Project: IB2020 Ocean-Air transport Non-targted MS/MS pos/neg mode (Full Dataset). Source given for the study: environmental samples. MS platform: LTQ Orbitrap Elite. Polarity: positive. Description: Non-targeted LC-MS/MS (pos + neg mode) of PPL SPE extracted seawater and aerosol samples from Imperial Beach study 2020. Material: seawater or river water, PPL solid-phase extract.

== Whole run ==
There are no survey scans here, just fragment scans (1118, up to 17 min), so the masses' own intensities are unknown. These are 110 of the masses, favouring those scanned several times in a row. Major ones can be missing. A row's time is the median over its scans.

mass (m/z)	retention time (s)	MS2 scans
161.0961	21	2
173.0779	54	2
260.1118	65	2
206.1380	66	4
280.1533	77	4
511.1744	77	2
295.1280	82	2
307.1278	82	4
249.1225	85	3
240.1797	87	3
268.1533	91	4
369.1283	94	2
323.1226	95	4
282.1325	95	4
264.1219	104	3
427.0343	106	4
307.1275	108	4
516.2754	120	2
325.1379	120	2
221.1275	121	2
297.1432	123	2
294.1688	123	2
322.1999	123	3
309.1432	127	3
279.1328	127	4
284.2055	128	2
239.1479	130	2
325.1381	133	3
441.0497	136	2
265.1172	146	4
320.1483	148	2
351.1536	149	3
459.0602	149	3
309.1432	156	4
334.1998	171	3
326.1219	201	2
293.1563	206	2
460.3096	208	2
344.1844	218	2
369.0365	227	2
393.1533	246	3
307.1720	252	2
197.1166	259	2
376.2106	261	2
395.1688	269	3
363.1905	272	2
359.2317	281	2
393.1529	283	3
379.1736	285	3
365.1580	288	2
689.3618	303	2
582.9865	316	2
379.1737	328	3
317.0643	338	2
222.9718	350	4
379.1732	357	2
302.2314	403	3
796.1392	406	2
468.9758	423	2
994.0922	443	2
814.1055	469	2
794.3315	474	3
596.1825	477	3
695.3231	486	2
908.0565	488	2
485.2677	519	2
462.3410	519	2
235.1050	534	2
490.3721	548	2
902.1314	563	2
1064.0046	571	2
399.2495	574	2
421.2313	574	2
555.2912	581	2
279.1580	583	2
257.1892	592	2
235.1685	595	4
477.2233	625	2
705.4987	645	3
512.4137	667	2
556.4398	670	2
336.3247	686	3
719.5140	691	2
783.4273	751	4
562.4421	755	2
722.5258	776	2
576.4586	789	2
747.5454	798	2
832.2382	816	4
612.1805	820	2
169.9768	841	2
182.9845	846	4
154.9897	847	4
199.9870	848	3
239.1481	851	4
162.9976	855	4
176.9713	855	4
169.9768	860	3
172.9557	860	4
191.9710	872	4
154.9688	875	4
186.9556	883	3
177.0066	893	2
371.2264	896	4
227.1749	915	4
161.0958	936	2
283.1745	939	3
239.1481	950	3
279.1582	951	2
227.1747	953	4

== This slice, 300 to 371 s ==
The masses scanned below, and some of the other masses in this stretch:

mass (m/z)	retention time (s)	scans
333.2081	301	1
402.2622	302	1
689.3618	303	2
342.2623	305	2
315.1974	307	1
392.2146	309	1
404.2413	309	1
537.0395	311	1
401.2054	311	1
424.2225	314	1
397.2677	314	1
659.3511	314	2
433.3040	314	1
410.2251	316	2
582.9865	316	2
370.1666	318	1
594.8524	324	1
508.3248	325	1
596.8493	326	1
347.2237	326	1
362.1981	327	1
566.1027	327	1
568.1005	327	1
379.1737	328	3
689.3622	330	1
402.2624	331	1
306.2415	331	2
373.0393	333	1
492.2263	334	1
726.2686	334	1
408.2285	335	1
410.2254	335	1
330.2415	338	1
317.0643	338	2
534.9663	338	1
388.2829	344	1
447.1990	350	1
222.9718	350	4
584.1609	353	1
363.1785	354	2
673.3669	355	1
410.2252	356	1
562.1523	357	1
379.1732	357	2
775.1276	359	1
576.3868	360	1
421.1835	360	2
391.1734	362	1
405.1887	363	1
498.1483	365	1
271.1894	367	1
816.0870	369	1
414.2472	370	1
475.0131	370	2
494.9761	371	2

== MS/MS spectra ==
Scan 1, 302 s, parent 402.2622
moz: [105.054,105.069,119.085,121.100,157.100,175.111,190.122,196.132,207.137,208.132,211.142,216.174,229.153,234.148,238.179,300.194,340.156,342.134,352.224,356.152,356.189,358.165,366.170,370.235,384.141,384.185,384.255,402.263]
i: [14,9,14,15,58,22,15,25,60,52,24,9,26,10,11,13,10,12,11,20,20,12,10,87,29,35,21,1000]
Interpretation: Best ion formula, uncertain: C24H36NO4+. (p = 0.79).
Peak formulas, by exact mass:
402.263 C24H36NO4+ (precursor)
370.235 C23H32NO3+ loss of CH4O
352.224 C23H30NO2+
300.194 C19H26NO2+ loss of C5H10O2
234.148 C14H20NO2+ loss of C10H16O2
216.174 C15H22N+ loss of C9H14O4
208.132 C12H18NO2+ loss of C12H18O2
207.137 C13H19O2+ loss of C11H17NO2
196.132 C11H18NO2+
190.122 C12H16NO+
175.111 C12H15O+
157.100 C12H13+
121.100 C9H13+
119.085 C9H11+
105.069 C8H9+
105.054 C4H9O3+

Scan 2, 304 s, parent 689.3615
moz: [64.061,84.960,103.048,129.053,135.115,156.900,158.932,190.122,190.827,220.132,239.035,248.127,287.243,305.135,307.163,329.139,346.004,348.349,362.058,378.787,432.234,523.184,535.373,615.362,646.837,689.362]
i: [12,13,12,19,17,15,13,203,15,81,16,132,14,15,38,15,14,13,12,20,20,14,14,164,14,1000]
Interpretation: Ranked ion formulas (unconfirmed): C36H53N2O11+ 0.26.

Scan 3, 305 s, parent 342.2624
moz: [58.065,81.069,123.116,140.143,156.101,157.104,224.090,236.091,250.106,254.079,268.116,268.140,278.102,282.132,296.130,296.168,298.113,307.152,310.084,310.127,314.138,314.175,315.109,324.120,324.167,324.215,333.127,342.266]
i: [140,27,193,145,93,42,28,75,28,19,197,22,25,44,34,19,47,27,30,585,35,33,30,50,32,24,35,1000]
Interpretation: Low-mass fragments fit 156.101 C8H14NO2+, 140.143 C9H18N+, 123.116 C9H15+, 58.065 C3H8N+.

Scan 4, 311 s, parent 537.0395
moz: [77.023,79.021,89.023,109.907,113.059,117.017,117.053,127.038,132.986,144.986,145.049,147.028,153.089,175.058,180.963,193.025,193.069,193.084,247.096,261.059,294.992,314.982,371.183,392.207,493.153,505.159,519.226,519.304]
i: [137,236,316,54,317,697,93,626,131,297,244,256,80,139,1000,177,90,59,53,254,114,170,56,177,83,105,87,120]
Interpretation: Low-mass fragments fit 147.028 C5H7O5+, 145.049 C6H9O4+, 127.038 C6H7O3+, 117.053 C5H9O3+, 117.017 C4H5O4+, 113.059 C6H9O2+, 89.023 C3H5O3+, 77.023 C2H5O3+.

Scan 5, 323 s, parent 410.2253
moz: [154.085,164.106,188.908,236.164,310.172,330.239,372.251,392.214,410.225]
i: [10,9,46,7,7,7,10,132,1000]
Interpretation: Precursor loses H2O to 392.214. Low-mass fragments fit 164.106 C10H14NO+, 154.085 C8H12NO2+.

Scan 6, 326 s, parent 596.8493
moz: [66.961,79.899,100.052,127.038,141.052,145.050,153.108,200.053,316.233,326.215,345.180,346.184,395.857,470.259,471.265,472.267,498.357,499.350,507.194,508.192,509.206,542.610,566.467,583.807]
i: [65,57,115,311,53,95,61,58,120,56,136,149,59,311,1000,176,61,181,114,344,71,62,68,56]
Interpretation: Low-mass fragments fit 145.050 C7H5N4+, 127.038 C6H7O3+.

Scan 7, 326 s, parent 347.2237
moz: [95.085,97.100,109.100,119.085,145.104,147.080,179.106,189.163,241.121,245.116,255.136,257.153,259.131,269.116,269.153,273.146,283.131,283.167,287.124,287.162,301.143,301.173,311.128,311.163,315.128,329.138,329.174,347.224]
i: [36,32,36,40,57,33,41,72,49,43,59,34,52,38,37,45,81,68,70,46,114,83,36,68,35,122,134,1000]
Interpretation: Low-mass fragments fit 119.085 C9H11+, 109.100 C8H13+, 97.100 C7H13+, 95.085 C7H11+.

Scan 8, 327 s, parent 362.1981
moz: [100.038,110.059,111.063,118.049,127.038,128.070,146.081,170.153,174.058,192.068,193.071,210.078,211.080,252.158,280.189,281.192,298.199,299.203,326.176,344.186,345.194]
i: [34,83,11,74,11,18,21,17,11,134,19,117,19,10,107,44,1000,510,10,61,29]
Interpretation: Best ion formula, uncertain: C17H32NO5S+. This scan alone may not settle the call. (p = 0.79).
Peak formulas, by exact mass:
344.186 C17H30NO4S+ loss of H2O
298.199 C16H28NO4+ loss of CH4OS
280.189 C16H26NO3+
210.078 C7H16NO4S+ loss of C10H16O
192.068 C7H14NO3S+ loss of C10H18O2
118.049 C4H8NO3+
110.059 C6H8NO+

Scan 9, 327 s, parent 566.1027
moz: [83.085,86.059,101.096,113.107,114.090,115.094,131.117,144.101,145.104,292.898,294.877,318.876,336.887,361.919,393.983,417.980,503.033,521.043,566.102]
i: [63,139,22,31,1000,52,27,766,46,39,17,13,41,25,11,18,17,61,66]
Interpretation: Low-mass fragments fit 144.101 C7H14NO2+, 114.090 C6H12NO+, 86.059 C4H8NO+, 83.085 C6H11+.

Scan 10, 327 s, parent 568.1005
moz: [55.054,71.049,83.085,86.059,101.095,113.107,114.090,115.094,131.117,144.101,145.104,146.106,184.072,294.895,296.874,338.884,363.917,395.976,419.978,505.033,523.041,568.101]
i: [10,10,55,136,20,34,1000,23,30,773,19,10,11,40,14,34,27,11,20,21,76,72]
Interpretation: Low-mass fragments fit 144.101 C7H14NO2+, 114.090 C6H12NO+, 86.059 C4H8NO+, 83.085 C6H11+. Ranked ion formulas (unconfirmed): C15H27N3O18P+ 0.11.

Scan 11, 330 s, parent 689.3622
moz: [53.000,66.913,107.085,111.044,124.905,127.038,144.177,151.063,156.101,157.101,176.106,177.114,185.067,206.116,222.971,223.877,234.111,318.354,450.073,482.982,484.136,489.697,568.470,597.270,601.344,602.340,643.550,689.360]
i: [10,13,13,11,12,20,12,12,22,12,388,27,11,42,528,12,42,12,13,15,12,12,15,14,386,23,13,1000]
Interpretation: Ranked ion formulas (unconfirmed): C36H53N2O11+ 0.27.

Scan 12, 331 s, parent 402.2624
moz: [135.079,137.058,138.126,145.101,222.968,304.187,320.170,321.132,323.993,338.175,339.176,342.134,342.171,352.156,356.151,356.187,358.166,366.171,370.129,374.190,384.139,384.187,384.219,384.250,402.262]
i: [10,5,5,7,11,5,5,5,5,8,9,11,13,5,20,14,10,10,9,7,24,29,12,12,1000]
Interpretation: Best ion formula, uncertain: C24H36NO4+.

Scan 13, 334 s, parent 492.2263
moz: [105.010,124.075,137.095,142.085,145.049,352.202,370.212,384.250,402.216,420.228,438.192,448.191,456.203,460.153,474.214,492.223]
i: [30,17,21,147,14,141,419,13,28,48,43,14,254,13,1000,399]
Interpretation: Precursor loses H2O to 474.214, 2 H2O to 456.203. Low-mass fragments fit 142.085 C7H12NO2+.

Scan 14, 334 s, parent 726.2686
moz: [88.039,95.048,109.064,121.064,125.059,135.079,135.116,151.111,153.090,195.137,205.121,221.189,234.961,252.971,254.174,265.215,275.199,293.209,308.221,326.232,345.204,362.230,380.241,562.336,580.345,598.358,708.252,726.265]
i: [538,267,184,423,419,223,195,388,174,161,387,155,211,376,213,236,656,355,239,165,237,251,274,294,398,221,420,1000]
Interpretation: Low-mass fragments fit 153.090 C9H13O2+, 151.111 C10H15O+, 135.116 C10H15+, 135.079 C9H11O+, 125.059 C7H9O2+, 121.064 C8H9O+, 109.064 C7H9O+, 95.048 C6H7O+, 88.039 C3H6NO2+.

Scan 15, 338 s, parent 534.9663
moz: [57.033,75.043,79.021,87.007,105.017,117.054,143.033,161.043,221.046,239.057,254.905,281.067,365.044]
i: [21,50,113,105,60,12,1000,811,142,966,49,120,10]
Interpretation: Low-mass fragments fit 161.043 C6H9O5+, 143.033 C6H7O4+, 105.017 C3H5O4+, 87.007 C3H3O3+.

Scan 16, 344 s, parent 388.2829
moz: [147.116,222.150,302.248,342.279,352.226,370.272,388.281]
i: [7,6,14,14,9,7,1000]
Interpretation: Best ion formula, uncertain: C24H38NO3+.

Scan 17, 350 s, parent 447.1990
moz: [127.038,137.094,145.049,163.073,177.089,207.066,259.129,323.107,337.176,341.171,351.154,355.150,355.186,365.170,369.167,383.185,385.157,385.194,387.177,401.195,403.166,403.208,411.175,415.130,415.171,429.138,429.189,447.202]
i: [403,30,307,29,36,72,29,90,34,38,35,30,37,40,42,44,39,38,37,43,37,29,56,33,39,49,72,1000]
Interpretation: Low-mass fragments fit 145.049 C6H9O4+, 127.038 C6H7O3+. Ranked ion formulas (unconfirmed): C23H28N4NaO4+ 0.17.

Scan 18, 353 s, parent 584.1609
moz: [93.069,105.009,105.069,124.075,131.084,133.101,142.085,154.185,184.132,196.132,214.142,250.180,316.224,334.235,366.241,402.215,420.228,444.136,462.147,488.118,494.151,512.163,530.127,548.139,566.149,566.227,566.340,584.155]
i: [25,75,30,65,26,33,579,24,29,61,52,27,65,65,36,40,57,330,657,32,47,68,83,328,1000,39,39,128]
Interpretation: Precursor loses H2O to 566.149, 2 H2O to 548.139. Low-mass fragments fit 142.085 C7H12NO2+, 124.075 C7H10NO+.

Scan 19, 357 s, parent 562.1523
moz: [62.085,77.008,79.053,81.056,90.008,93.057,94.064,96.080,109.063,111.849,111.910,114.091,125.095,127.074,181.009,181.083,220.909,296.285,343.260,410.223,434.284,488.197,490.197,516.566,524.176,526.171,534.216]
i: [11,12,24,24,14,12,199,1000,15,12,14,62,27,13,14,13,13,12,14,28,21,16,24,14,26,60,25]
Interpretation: Low-mass fragments fit 114.091 C6H12NO+, 96.080 C6H10N+, 94.064 C6H8N+.

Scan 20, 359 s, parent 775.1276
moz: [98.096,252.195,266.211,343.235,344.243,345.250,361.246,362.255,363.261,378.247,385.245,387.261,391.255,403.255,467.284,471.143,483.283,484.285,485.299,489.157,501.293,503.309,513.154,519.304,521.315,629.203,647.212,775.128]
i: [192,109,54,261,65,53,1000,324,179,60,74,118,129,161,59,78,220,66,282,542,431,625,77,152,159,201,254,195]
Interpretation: Low-mass fragments fit 98.096 C6H12N+.

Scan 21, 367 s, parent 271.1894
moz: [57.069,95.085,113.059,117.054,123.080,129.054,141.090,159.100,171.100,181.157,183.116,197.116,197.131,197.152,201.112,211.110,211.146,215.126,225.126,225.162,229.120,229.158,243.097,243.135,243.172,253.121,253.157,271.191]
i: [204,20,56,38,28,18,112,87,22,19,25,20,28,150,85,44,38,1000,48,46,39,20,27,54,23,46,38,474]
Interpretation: Likely formula C15H26O4 ([M+H]+, ion C15H27O4+). (p = 0.86).
Peak formulas, by exact mass:
271.191 C15H27O4+ (precursor)
215.126 C11H19O4+ loss of C4H8
201.112 C10H17O4+ loss of C5H10
197.152 C12H21O2+ loss of C3H6O2
159.100 C8H15O3+ loss of C7H12O
141.090 C8H13O2+ loss of C7H14O2
113.059 C6H9O2+ loss of C9H18O2
57.069 C4H9+

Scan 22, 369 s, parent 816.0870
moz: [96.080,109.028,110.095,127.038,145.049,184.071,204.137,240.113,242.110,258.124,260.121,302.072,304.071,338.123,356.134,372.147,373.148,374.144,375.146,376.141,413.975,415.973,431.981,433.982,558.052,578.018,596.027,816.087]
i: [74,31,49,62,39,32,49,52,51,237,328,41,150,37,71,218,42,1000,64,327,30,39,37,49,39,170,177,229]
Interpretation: Low-mass fragments fit 127.038 C6H7O3+, 96.080 C6H10N+.

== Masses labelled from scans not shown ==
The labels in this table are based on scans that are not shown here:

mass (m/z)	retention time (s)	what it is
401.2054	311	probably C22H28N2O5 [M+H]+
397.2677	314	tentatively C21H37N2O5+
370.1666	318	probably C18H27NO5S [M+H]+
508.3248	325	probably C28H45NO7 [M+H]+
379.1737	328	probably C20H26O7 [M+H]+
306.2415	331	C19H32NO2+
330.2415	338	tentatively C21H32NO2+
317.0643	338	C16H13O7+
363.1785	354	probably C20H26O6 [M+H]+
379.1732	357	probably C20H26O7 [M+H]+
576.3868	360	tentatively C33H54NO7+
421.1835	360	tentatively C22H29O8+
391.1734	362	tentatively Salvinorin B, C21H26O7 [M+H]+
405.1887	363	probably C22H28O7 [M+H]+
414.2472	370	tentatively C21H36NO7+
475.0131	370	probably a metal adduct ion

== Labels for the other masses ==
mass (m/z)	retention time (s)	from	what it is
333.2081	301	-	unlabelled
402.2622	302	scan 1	tentatively C24H36NO4+
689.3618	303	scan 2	unlabelled
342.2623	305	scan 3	unlabelled
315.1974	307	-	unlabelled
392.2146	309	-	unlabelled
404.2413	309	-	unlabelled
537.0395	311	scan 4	unlabelled
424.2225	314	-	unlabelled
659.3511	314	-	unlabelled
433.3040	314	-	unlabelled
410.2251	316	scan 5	unlabelled
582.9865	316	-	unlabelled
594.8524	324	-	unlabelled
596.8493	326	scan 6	unlabelled
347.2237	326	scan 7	unlabelled
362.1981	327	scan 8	tentatively C17H32NO5S+
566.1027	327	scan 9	unlabelled
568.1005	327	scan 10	unlabelled
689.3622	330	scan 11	unlabelled
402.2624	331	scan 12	tentatively C24H36NO4+
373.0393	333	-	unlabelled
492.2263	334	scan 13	unlabelled
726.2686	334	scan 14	unlabelled
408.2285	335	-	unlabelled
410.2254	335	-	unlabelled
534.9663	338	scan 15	unlabelled
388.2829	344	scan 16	tentatively C24H38NO3+
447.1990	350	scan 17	unlabelled
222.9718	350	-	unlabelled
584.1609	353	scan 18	unlabelled
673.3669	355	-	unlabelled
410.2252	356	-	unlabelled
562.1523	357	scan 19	unlabelled
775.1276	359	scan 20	unlabelled
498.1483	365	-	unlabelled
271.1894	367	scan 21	probably C15H26O4 [M+H]+
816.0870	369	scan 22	unlabelled
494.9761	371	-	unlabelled